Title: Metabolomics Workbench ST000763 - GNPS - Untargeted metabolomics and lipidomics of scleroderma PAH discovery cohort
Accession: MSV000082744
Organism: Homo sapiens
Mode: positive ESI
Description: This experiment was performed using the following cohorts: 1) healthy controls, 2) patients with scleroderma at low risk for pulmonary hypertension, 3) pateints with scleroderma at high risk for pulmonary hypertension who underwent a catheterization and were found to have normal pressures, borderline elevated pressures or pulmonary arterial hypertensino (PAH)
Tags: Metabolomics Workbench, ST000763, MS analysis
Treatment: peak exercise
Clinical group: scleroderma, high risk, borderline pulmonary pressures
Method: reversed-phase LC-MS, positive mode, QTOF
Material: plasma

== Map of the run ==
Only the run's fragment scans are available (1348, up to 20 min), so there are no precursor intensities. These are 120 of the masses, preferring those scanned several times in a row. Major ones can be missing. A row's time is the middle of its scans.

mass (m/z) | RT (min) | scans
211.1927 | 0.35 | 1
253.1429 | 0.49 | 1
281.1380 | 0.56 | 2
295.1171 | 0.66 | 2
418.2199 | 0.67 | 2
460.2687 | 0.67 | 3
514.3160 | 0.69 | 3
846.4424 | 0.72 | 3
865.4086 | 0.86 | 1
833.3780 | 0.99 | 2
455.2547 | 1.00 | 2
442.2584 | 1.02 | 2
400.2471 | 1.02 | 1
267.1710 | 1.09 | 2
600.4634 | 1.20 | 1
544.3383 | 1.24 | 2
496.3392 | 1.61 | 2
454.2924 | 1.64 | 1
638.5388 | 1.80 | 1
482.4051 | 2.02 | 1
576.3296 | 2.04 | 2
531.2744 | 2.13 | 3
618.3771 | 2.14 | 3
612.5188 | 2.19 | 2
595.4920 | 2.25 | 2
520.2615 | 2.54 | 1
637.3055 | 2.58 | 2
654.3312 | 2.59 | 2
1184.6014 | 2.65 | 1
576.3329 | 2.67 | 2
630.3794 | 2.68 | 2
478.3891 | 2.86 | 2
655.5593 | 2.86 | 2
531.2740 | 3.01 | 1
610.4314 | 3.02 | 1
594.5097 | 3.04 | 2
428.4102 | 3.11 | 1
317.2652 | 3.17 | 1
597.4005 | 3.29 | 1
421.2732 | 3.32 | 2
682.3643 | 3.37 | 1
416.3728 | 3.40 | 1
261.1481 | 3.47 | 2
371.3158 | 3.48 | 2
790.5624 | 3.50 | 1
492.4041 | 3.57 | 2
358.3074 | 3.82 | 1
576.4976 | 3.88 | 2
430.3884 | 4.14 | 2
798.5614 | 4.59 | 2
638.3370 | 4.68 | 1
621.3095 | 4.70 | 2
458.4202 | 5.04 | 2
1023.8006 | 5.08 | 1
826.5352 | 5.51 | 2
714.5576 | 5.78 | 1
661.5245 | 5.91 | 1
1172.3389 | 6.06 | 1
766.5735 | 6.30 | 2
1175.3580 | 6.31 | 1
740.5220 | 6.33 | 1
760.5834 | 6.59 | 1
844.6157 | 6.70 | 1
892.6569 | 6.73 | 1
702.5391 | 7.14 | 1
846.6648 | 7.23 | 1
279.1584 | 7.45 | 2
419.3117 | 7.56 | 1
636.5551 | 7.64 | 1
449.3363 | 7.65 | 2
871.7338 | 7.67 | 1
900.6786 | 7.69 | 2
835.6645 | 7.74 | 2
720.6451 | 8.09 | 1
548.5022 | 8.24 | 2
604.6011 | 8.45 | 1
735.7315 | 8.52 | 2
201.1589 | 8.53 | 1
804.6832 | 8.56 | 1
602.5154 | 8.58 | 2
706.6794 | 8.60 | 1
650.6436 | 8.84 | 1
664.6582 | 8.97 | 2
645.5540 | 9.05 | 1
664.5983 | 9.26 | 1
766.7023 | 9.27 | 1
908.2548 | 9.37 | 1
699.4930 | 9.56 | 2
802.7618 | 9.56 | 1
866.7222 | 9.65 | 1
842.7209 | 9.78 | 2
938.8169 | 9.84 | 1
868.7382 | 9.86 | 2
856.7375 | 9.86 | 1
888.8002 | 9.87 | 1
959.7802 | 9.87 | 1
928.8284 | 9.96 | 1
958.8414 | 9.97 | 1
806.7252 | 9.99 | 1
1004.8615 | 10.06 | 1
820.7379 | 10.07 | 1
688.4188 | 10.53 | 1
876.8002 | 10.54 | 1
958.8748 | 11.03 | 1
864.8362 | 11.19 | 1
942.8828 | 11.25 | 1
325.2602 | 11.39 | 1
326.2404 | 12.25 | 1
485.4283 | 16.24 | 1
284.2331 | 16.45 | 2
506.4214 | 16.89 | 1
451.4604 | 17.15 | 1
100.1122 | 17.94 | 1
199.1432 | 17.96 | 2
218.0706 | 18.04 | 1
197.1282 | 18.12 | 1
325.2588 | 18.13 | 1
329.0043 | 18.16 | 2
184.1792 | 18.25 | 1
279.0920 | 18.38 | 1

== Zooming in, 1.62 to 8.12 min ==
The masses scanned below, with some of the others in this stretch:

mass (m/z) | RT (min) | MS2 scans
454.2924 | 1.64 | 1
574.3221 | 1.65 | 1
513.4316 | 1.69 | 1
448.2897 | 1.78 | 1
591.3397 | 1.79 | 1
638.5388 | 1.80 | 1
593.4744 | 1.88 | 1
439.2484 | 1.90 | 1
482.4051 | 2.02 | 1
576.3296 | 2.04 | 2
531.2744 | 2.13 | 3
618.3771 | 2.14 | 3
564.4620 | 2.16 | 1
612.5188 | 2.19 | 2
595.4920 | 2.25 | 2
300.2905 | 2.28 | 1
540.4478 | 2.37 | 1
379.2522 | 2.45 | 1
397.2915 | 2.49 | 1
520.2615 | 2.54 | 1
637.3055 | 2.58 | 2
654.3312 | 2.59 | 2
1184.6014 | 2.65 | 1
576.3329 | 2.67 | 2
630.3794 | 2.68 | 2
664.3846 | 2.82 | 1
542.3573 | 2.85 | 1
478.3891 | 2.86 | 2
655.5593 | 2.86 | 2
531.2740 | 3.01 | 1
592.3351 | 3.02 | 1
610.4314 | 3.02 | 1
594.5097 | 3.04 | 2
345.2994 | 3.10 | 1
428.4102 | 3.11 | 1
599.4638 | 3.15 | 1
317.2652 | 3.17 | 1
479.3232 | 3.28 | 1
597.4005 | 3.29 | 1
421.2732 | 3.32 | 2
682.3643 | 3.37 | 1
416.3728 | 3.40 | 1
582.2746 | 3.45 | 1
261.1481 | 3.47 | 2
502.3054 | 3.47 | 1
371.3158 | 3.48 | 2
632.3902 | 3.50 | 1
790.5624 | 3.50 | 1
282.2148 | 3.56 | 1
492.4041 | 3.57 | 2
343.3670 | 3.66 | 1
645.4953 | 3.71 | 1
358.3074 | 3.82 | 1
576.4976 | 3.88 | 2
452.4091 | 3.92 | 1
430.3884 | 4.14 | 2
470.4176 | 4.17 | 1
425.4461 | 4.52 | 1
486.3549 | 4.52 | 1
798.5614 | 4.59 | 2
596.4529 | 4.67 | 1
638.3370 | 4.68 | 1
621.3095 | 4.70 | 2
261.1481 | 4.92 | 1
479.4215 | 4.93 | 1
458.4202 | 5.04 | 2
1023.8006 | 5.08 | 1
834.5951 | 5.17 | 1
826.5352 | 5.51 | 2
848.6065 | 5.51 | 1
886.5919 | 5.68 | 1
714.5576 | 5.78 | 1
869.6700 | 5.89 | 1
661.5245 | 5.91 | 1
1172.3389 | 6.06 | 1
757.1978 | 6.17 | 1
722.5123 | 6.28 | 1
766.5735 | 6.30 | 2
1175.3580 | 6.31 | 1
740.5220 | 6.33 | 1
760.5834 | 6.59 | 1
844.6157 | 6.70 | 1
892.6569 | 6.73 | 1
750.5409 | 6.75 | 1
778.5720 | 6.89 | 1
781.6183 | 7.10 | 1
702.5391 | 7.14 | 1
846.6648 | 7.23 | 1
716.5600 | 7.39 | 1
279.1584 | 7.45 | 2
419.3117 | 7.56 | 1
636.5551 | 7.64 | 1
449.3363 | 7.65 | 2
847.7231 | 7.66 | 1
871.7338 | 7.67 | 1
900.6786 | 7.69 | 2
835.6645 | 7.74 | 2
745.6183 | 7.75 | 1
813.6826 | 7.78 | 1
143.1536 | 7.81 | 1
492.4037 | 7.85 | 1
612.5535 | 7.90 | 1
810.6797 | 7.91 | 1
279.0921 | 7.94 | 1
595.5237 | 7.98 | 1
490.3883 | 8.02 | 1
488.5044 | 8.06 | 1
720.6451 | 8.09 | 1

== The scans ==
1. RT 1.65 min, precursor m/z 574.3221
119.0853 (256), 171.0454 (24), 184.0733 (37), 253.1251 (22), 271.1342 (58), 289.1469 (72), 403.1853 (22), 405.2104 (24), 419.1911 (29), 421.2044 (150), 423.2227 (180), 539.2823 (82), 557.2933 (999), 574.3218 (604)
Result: By mass alone: 119.0853 C9H11+. Tentative formulas, best first: C28H48NO11+, score 0.48.

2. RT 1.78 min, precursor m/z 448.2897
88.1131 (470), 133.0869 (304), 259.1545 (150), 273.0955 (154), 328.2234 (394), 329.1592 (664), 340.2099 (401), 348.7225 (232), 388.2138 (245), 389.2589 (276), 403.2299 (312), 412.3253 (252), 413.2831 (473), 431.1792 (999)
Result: By mass alone: 133.0869 C6H13O3+, 88.1131 C5H14N+.

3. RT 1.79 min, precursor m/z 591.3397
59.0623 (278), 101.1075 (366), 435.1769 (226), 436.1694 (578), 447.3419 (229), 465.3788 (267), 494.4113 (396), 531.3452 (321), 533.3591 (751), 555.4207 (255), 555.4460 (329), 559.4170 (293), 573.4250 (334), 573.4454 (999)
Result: By mass alone: 101.1075 C5H13N2+.

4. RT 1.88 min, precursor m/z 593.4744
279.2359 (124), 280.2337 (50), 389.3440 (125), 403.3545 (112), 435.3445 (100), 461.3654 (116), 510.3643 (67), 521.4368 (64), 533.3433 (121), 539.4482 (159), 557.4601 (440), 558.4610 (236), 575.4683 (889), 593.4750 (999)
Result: The ion is C36H65O6+.
Fragment ions: 593.4750: C36H65O6+ (precursor); 575.4683: C36H63O5+; 558.4610: C36H62O4+•; 557.4601: C36H61O4+; 539.4482: C36H59O3+; 521.4368: C36H57O2+; 461.3654: C29H49O4+; 435.3445: C27H47O4+; 389.3440: C26H45O2+

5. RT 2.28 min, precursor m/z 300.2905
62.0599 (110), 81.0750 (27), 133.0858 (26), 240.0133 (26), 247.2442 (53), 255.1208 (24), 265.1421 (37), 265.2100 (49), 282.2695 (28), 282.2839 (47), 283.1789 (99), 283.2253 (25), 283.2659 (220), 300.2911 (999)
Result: [M+H]+ of NAE 16:0, C18H37NO2 (rule-based lipid annotation).
Fragment ions: 300.2911: C18H38NO2+ (precursor); 62.0599: C2H8NO+

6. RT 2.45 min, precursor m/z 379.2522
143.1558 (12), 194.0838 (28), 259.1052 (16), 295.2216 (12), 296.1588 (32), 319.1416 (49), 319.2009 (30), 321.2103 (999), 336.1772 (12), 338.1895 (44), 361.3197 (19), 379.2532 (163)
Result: Tentative formulas, best first: C20H35N4OS+, score 0.09.

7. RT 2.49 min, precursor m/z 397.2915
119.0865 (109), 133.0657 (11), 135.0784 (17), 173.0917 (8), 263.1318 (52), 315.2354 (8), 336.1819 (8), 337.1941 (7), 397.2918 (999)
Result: C21H42NaO5+; most likely C21H42O5 as [M+Na]+. No structure assigned. Another ion of the same compound would help confirm this.
Fragment ions: 397.2918: C21H42NaO5+ (precursor); 135.0784: C7H12NaO+; 133.0657: C9H9O+; 119.0865: C9H11+

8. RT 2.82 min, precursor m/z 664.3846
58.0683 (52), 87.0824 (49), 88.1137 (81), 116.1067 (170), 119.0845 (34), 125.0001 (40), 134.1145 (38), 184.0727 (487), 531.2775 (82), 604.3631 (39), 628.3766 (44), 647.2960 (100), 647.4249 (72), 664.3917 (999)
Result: No confident match or formula.

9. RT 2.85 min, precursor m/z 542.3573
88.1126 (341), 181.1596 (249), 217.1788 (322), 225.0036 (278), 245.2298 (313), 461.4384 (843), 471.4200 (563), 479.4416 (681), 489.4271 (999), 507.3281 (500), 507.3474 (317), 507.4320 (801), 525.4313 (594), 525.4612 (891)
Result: By mass alone: 88.1126 C5H14N+.

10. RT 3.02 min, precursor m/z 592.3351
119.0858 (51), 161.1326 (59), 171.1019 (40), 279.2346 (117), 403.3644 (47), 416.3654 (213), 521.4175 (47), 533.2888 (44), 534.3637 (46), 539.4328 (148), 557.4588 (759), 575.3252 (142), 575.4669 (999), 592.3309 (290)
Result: By mass alone: 161.1326 C12H17+, 119.0858 C9H11+.

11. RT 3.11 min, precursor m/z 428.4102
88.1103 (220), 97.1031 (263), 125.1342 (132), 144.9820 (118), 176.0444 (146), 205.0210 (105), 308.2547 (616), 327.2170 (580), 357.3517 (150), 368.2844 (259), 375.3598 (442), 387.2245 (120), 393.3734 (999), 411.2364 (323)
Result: Best ion formula, uncertain: C26H54NO3+.

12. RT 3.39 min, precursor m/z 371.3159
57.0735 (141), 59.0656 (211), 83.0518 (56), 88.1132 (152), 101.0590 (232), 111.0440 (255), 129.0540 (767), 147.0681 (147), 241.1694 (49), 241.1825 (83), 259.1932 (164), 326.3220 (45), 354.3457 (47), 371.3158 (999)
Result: The ion is C22H43O4+.
Fragment ions: 371.3158: C22H43O4+ (precursor); 129.0540: C6H9O3+; 111.0440: C6H7O2+; 101.0590: C5H9O2+

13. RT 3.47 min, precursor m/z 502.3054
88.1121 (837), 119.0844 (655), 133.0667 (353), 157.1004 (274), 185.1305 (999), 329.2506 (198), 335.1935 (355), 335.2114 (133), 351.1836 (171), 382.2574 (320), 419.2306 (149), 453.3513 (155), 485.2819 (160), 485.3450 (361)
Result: Losses from the precursor: NH3 to 485.2819. By mass alone: 157.1004 C12H13+, 88.1121 C5H14N+.

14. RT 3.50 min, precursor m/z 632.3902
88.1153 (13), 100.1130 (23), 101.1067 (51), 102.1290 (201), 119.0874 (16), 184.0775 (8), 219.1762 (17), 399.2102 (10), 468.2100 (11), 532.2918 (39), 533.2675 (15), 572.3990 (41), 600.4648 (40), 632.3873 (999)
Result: By mass alone: 101.1067 C5H13N2+, 100.1130 C6H14N+.

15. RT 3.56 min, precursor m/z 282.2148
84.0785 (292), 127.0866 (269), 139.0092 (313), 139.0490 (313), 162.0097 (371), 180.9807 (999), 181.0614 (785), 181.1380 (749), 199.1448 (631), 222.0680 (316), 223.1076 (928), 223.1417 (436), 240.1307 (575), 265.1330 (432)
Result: Losses from the precursor: C3H9N to 223.1417.

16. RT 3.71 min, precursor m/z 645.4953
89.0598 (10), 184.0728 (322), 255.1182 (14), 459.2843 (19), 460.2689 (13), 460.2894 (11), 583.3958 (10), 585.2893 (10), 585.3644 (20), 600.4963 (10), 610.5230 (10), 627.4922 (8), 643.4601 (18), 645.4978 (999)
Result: Fragments are those of a sphingomyelin. Mass fits SM 30:2;O2, C35H69N2O6P, as [M+H]+.
Fragment ions: 645.4978: C35H70N2O6P+ (precursor); 459.2843: C24H44O6P+; 184.0728: C5H15NO4P+

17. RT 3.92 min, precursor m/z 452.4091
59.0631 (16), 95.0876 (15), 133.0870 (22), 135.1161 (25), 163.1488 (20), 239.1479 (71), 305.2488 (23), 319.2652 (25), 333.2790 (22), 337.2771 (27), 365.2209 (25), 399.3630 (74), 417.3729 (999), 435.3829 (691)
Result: Best ion formula, uncertain: C28H54NO3+.
Fragment ions: 435.3829: C28H51O3+; 417.3729: C28H49O2+; 399.3630: C28H47O+

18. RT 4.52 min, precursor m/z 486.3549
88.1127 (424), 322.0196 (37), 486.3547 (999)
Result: Best ion formula, uncertain: C28H49NNaO4+. Another ion of the same compound would help confirm this.
Fragment ions: 486.3547: C28H49NNaO4+ (precursor); 88.1127: C5H14N+

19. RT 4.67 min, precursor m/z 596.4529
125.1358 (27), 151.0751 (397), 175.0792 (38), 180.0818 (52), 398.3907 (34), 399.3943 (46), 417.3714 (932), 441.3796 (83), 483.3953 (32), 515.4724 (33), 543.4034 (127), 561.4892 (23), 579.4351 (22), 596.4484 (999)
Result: C34H62NO7+; most likely C34H58O7 as [M+NH4]+. No structure assigned. Likely class: Prenol lipids.
Ranked candidates for C34H58O7 [M+NH4]+: Cc1c(OC2OC(CO)C(O)C(O)C2O)cc2c(c1C)OC(C)(CCCC(C)CCCC(C)CCCC(C)C)CC2 (in silico) (8%); Cc1c(C)c2c(c(C3OC(CO)C(O)C(O)C3O)c1O)CCC(C)(CCCC(C)CCCC(C)CCCC(C)C)O2 (5%); not listed (87%)
Fragment ions: 596.4484: C34H62NO7+ (precursor); 543.4034: C34H55O5+; 417.3714: C28H49O2+; 180.0818: C13H10N+; 151.0751: C9H11O2+

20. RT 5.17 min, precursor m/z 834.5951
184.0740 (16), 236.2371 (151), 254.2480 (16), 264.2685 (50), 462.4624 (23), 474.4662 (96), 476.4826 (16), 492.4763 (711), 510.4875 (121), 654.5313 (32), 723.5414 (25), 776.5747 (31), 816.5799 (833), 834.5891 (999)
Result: Tentative: Hex2Cer 32:1;O2 (C44H83NO13, [M+H]+). Compound class: dihexosylceramide.
Fragment ions: 834.5891: C44H84NO13+ (precursor); 816.5799: C44H82NO12+; 474.4662: C32H60NO+; 264.2685: C18H34N+; 236.2371: C16H30N+

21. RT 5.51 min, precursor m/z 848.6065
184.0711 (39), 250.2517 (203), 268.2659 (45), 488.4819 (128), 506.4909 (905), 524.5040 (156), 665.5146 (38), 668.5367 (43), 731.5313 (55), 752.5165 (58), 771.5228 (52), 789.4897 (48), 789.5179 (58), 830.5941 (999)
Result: Lipid Hex2Cer 33:1;O2 (C45H85NO13, [M+H]+); chains and positions are not fixed.
Fragment ions: 830.5941: C45H84NO12+; 771.5228: C42H75O12+; 752.5165: C38H74NO13+; 731.5313: C40H75O11+; 524.5040: C33H66NO3+; 506.4909: C33H64NO2+; 488.4819: C33H62NO+; 250.2517: C17H32N+

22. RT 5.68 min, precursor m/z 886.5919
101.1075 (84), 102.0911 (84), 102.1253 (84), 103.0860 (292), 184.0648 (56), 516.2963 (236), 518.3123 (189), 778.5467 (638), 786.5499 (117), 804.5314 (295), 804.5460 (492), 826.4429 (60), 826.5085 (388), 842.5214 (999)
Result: By mass alone: 103.0860 C4H11N2O+, 101.1075 C5H13N2+.

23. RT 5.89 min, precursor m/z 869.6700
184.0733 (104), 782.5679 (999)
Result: Best ion formula, uncertain: C49H94N2O8P+.
Fragment ions: 782.5679: C44H81NO8P+; 184.0733: C5H15NO4P+

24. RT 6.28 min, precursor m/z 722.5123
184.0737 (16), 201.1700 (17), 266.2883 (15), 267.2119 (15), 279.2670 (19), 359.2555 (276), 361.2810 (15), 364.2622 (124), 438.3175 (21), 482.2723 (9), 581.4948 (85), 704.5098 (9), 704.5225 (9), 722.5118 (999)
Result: Best ion formula, uncertain: C41H73NO7P+. Another ion of the same compound would help confirm this.

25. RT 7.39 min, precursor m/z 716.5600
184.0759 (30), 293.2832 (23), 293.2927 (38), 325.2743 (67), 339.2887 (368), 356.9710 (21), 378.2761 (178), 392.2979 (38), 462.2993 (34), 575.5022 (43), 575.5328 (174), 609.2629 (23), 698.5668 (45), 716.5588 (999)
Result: The ion is C40H79NO7P+. Likely class: Glycerophospholipids.
Fragment ions: 716.5588: C40H79NO7P+ (precursor); 575.5022: C37H67O4+; 462.2993: C23H45NO6P+; 378.2761: C19H41NO4P+; 339.2887: C21H39O3+; 325.2743: C20H37O3+; 293.2832: C20H37O+; 184.0759: C12H10NO+

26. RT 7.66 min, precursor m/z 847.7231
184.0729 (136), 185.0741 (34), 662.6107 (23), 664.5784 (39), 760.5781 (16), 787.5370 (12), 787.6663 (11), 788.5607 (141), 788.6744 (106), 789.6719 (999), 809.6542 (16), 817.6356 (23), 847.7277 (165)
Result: Best ion formula, uncertain: C48H100N2O7P+.
Fragment ions: 847.7277: C48H100N2O7P+ (precursor); 789.6719: C46H94O7P+; 184.0729: C5H15NO4P+

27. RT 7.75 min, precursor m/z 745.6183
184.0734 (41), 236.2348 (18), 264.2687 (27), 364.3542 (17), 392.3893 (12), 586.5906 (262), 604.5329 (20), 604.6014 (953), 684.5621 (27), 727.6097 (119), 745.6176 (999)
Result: C42H86N2O6P+; most likely C42H85N2O6P as [M+H]+. No structure assigned. Likely class: Organic phosphoric acids and derivatives.
Fragment ions: 745.6176: C42H86N2O6P+ (precursor); 727.6097: C42H84N2O5P+; 604.6014: C40H78NO2+; 586.5906: C40H76NO+; 184.0734: C5H15NO4P+

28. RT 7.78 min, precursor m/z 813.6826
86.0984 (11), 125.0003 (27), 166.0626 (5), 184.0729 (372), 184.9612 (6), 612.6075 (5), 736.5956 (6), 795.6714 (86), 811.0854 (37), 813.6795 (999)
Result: Lipid: SM 42:2;O2 (C47H93N2O6P, [M+H]+).
Fragment ions: 813.6795: C47H94N2O6P+ (precursor); 795.6714: C47H92N2O5P+; 184.0729: C5H15NO4P+; 125.0003: C2H6O4P+

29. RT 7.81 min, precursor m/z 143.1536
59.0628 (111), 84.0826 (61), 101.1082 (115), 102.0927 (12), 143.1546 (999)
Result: C8H19N2+; most likely C8H18N2 as [M+H]+. No structure assigned.

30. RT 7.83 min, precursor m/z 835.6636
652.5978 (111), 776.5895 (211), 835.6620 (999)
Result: Appears at about the same time as scan 28, and together they fit one molecule, C47H93N2O6P, as [M+H]+ there and [M+Na]+ here. Lipid SM 42:2;O2 (C47H93N2O6P, [M+Na]+); chains and positions are not fixed.
Fragment ions: 835.6620: C47H93N2NaO6P+ (precursor); 776.5895: C44H84NNaO6P+

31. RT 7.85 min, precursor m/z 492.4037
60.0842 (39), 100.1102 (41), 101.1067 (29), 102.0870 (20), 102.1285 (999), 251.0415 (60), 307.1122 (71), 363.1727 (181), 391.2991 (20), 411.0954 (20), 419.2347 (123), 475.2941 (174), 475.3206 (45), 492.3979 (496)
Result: Best ion formula, uncertain: C28H55NNaO4+. Another ion of the same compound would help confirm this.
Fragment ions: 492.3979: C28H55NNaO4+ (precursor); 102.1285: C6H16N+

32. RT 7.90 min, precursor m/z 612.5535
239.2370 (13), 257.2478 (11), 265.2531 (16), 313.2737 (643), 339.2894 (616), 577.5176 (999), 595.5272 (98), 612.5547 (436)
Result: Level 3: DG 16:0_18:1 | C37H70O5 | [M+NH4]+.
Fragment ions: 612.5547: C37H74NO5+ (precursor); 595.5272: C37H71O5+; 577.5176: C37H69O4+; 339.2894: C21H39O3+; 313.2737: C19H37O3+

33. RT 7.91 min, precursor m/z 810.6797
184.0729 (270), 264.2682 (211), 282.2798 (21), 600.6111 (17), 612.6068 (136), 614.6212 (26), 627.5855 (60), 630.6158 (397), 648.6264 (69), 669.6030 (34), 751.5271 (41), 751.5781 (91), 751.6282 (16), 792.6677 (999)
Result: A weak lead: HexCer 42:2;O2, C48H91NO8, [M+H]+.
Fragment ions: 792.6677: C48H90NO7+; 648.6264: C42H82NO3+; 630.6158: C42H80NO2+; 612.6068: C42H78NO+; 264.2682: C18H34N+

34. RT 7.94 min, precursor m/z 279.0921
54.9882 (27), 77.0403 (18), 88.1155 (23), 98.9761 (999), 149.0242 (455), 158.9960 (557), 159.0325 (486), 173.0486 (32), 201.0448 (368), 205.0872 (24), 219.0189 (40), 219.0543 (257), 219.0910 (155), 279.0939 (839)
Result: The ion is C18H16OP+. Some main peaks are unassigned, so the spectrum may be mixed.

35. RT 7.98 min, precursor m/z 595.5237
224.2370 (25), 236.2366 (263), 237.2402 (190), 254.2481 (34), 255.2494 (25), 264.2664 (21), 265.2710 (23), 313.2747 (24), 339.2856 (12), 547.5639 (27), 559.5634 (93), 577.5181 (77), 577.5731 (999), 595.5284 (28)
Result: Elutes with scan 32, and together they fit one molecule, C37H70O5, as [M+NH4]+ there and [M+H]+ here. The ion is then C37H71O5+.

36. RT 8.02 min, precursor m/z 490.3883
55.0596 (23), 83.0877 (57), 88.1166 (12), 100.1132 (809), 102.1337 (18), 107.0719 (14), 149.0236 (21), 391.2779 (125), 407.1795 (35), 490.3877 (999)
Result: Best ion formula, uncertain: C30H52NO4+. This scan alone may not settle the call.

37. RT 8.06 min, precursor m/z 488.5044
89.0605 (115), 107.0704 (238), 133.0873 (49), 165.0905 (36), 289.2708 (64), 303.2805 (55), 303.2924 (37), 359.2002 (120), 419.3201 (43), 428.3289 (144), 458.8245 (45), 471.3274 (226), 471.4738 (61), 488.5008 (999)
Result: Best ion formula, uncertain: C30H66NO3+.

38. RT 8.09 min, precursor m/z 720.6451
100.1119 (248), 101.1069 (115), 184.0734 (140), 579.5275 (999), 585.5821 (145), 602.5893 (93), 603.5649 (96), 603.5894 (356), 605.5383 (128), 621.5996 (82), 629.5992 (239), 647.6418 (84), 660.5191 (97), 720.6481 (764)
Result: Best ion formula, uncertain: C45H86NO5+. This scan alone may not settle the call.
Fragment ions: 720.6481: C45H86NO5+ (precursor); 621.5996: C44H77O+; 605.5383: C38H71NO4+•; 603.5894: C44H75+; 602.5893: C40H76NO2+; 585.5821: C37H77O4+; 100.1119: C6H14N+

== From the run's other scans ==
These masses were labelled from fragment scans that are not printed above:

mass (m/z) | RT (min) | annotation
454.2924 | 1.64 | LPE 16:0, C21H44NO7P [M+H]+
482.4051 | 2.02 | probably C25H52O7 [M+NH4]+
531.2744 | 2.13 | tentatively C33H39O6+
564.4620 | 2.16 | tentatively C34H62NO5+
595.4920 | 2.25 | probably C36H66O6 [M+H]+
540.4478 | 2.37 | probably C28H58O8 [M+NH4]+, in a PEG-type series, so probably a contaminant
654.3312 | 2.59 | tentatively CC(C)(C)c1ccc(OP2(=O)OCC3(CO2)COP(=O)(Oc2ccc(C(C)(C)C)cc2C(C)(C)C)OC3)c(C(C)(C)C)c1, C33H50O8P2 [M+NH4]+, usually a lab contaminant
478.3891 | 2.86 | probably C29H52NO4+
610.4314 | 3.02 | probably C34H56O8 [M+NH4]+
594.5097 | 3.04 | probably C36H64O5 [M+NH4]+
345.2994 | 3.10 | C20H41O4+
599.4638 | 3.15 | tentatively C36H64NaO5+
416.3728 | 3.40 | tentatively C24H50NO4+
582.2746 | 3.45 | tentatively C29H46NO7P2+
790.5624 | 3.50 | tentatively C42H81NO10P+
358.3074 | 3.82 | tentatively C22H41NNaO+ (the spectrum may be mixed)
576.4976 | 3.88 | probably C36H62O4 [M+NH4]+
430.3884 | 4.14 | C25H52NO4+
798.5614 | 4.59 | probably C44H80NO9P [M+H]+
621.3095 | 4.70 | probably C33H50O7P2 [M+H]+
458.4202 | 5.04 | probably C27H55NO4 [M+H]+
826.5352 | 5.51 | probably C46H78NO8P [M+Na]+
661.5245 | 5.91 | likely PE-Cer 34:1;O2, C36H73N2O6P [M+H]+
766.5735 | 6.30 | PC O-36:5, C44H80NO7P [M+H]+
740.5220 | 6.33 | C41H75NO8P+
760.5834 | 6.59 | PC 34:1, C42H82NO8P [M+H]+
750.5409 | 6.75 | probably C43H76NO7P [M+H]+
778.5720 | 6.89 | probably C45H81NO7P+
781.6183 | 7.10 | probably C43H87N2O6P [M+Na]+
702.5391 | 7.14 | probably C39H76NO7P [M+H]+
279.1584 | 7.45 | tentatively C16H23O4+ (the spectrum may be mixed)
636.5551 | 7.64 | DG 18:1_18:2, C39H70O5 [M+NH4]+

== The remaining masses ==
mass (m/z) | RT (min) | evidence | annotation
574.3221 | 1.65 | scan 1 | unknown
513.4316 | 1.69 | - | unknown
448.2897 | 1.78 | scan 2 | unknown
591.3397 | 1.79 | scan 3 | unknown
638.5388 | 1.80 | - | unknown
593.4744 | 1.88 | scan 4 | C36H65O6+
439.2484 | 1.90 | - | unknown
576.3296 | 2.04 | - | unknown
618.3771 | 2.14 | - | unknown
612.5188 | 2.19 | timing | probably [M+NH4]+ of the molecule that gives 595.4920 (C36H66O6)
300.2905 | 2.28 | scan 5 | NAE 16:0, C18H37NO2 [M+H]+
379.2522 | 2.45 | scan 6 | unknown
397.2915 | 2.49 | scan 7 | probably C21H42O5 [M+Na]+
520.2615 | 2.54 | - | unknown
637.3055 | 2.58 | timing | probably [M+H]+ of the molecule that gives 654.3312 (C33H50O8P2), usually a lab contaminant
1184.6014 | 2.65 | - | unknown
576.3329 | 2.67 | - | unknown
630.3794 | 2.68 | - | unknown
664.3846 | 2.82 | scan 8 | unknown
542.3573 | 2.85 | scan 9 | unknown
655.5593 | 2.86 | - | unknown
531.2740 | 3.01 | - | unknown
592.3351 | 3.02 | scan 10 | unknown
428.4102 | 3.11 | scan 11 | tentatively C26H54NO3+
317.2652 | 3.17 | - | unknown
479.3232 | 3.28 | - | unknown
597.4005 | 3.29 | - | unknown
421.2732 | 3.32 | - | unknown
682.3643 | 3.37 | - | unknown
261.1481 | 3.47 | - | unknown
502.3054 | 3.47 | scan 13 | unknown
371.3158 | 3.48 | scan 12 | C22H43O4+
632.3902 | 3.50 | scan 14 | unknown
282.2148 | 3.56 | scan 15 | unknown
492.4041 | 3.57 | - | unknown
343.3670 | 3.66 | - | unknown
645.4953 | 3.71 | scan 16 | SM 30:2;O2, C35H69N2O6P [M+H]+
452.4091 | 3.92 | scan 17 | tentatively C28H54NO3+
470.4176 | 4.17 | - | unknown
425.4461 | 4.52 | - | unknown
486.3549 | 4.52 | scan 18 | tentatively C28H49NNaO4+
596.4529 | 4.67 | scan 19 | probably C34H58O7 [M+NH4]+
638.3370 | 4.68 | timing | probably [M+NH4]+ of the molecule that gives 621.3095 (C33H50O7P2)
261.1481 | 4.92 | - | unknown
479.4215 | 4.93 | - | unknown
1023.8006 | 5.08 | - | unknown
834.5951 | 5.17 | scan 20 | tentatively Hex2Cer 32:1;O2 or an isomer, C44H83NO13 [M+H]+
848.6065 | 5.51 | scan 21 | Hex2Cer 33:1;O2, C45H85NO13 [M+H]+
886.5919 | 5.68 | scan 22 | unknown
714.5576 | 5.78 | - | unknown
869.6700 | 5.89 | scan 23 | tentatively C49H94N2O8P+
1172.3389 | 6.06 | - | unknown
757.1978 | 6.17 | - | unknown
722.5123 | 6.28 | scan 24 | tentatively C41H73NO7P+
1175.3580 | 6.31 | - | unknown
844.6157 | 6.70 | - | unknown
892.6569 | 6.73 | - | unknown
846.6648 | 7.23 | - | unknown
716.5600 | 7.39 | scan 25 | C40H79NO7P+
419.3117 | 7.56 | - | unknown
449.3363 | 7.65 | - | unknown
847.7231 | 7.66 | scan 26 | tentatively C48H100N2O7P+
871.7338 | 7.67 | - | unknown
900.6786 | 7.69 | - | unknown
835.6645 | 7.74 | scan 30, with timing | probably [M+Na]+ of the molecule that gives 813.6826 (SM 42:2;O2)
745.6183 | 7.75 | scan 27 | probably C42H85N2O6P [M+H]+
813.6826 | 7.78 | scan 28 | SM 42:2;O2, C47H93N2O6P [M+H]+
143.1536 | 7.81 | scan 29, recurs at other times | probably C8H18N2 [M+H]+ (perhaps background, or a peak's tail)
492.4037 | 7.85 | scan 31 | tentatively C28H55NNaO4+
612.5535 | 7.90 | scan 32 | DG 16:0_18:1, C37H70O5 [M+NH4]+
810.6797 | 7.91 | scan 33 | tentatively HexCer 42:2;O2, C48H91NO8 [M+H]+
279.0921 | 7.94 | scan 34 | probably C18H16OP+ (the spectrum may be mixed)
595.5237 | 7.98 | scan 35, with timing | probably [M+H]+ of the molecule that gives 612.5535 (DG 16:0_18:1)
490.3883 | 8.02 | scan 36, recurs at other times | tentatively C30H52NO4+ (perhaps background, or a peak's tail)
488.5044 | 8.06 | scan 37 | tentatively C30H66NO3+
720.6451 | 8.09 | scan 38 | tentatively C45H86NO5+

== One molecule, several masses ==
- At 2.25 min, 2 masses probably come from one molecule, C36H66O6: 595.4920 [M+H]+ and 612.5188 [M+NH4]+.
- At 2.59 min, 2 masses probably come from one molecule, tentatively CC(C)(C)c1ccc(OP2(=O)OCC3(CO2)COP(=O)(Oc2ccc(C(C)(C)C)cc2C(C)(C)C)OC3)c(C(C)(C)C)c1 (C33H50O8P2), usually a lab contaminant: 654.3312 [M+NH4]+ and 637.3055 [M+H]+.
- At 4.70 min, 2 masses probably come from one molecule, C33H50O7P2: 621.3095 [M+H]+ and 638.3370 [M+NH4]+.
- At 7.78 min, 2 masses probably come from one molecule, SM 42:2;O2 (C47H93N2O6P): 813.6826 [M+H]+ and 835.6645 [M+Na]+.
- At 7.90 min, 2 masses probably come from one molecule, DG 16:0_18:1 (C37H70O5): 612.5535 [M+NH4]+ and 595.5237 [M+H]+.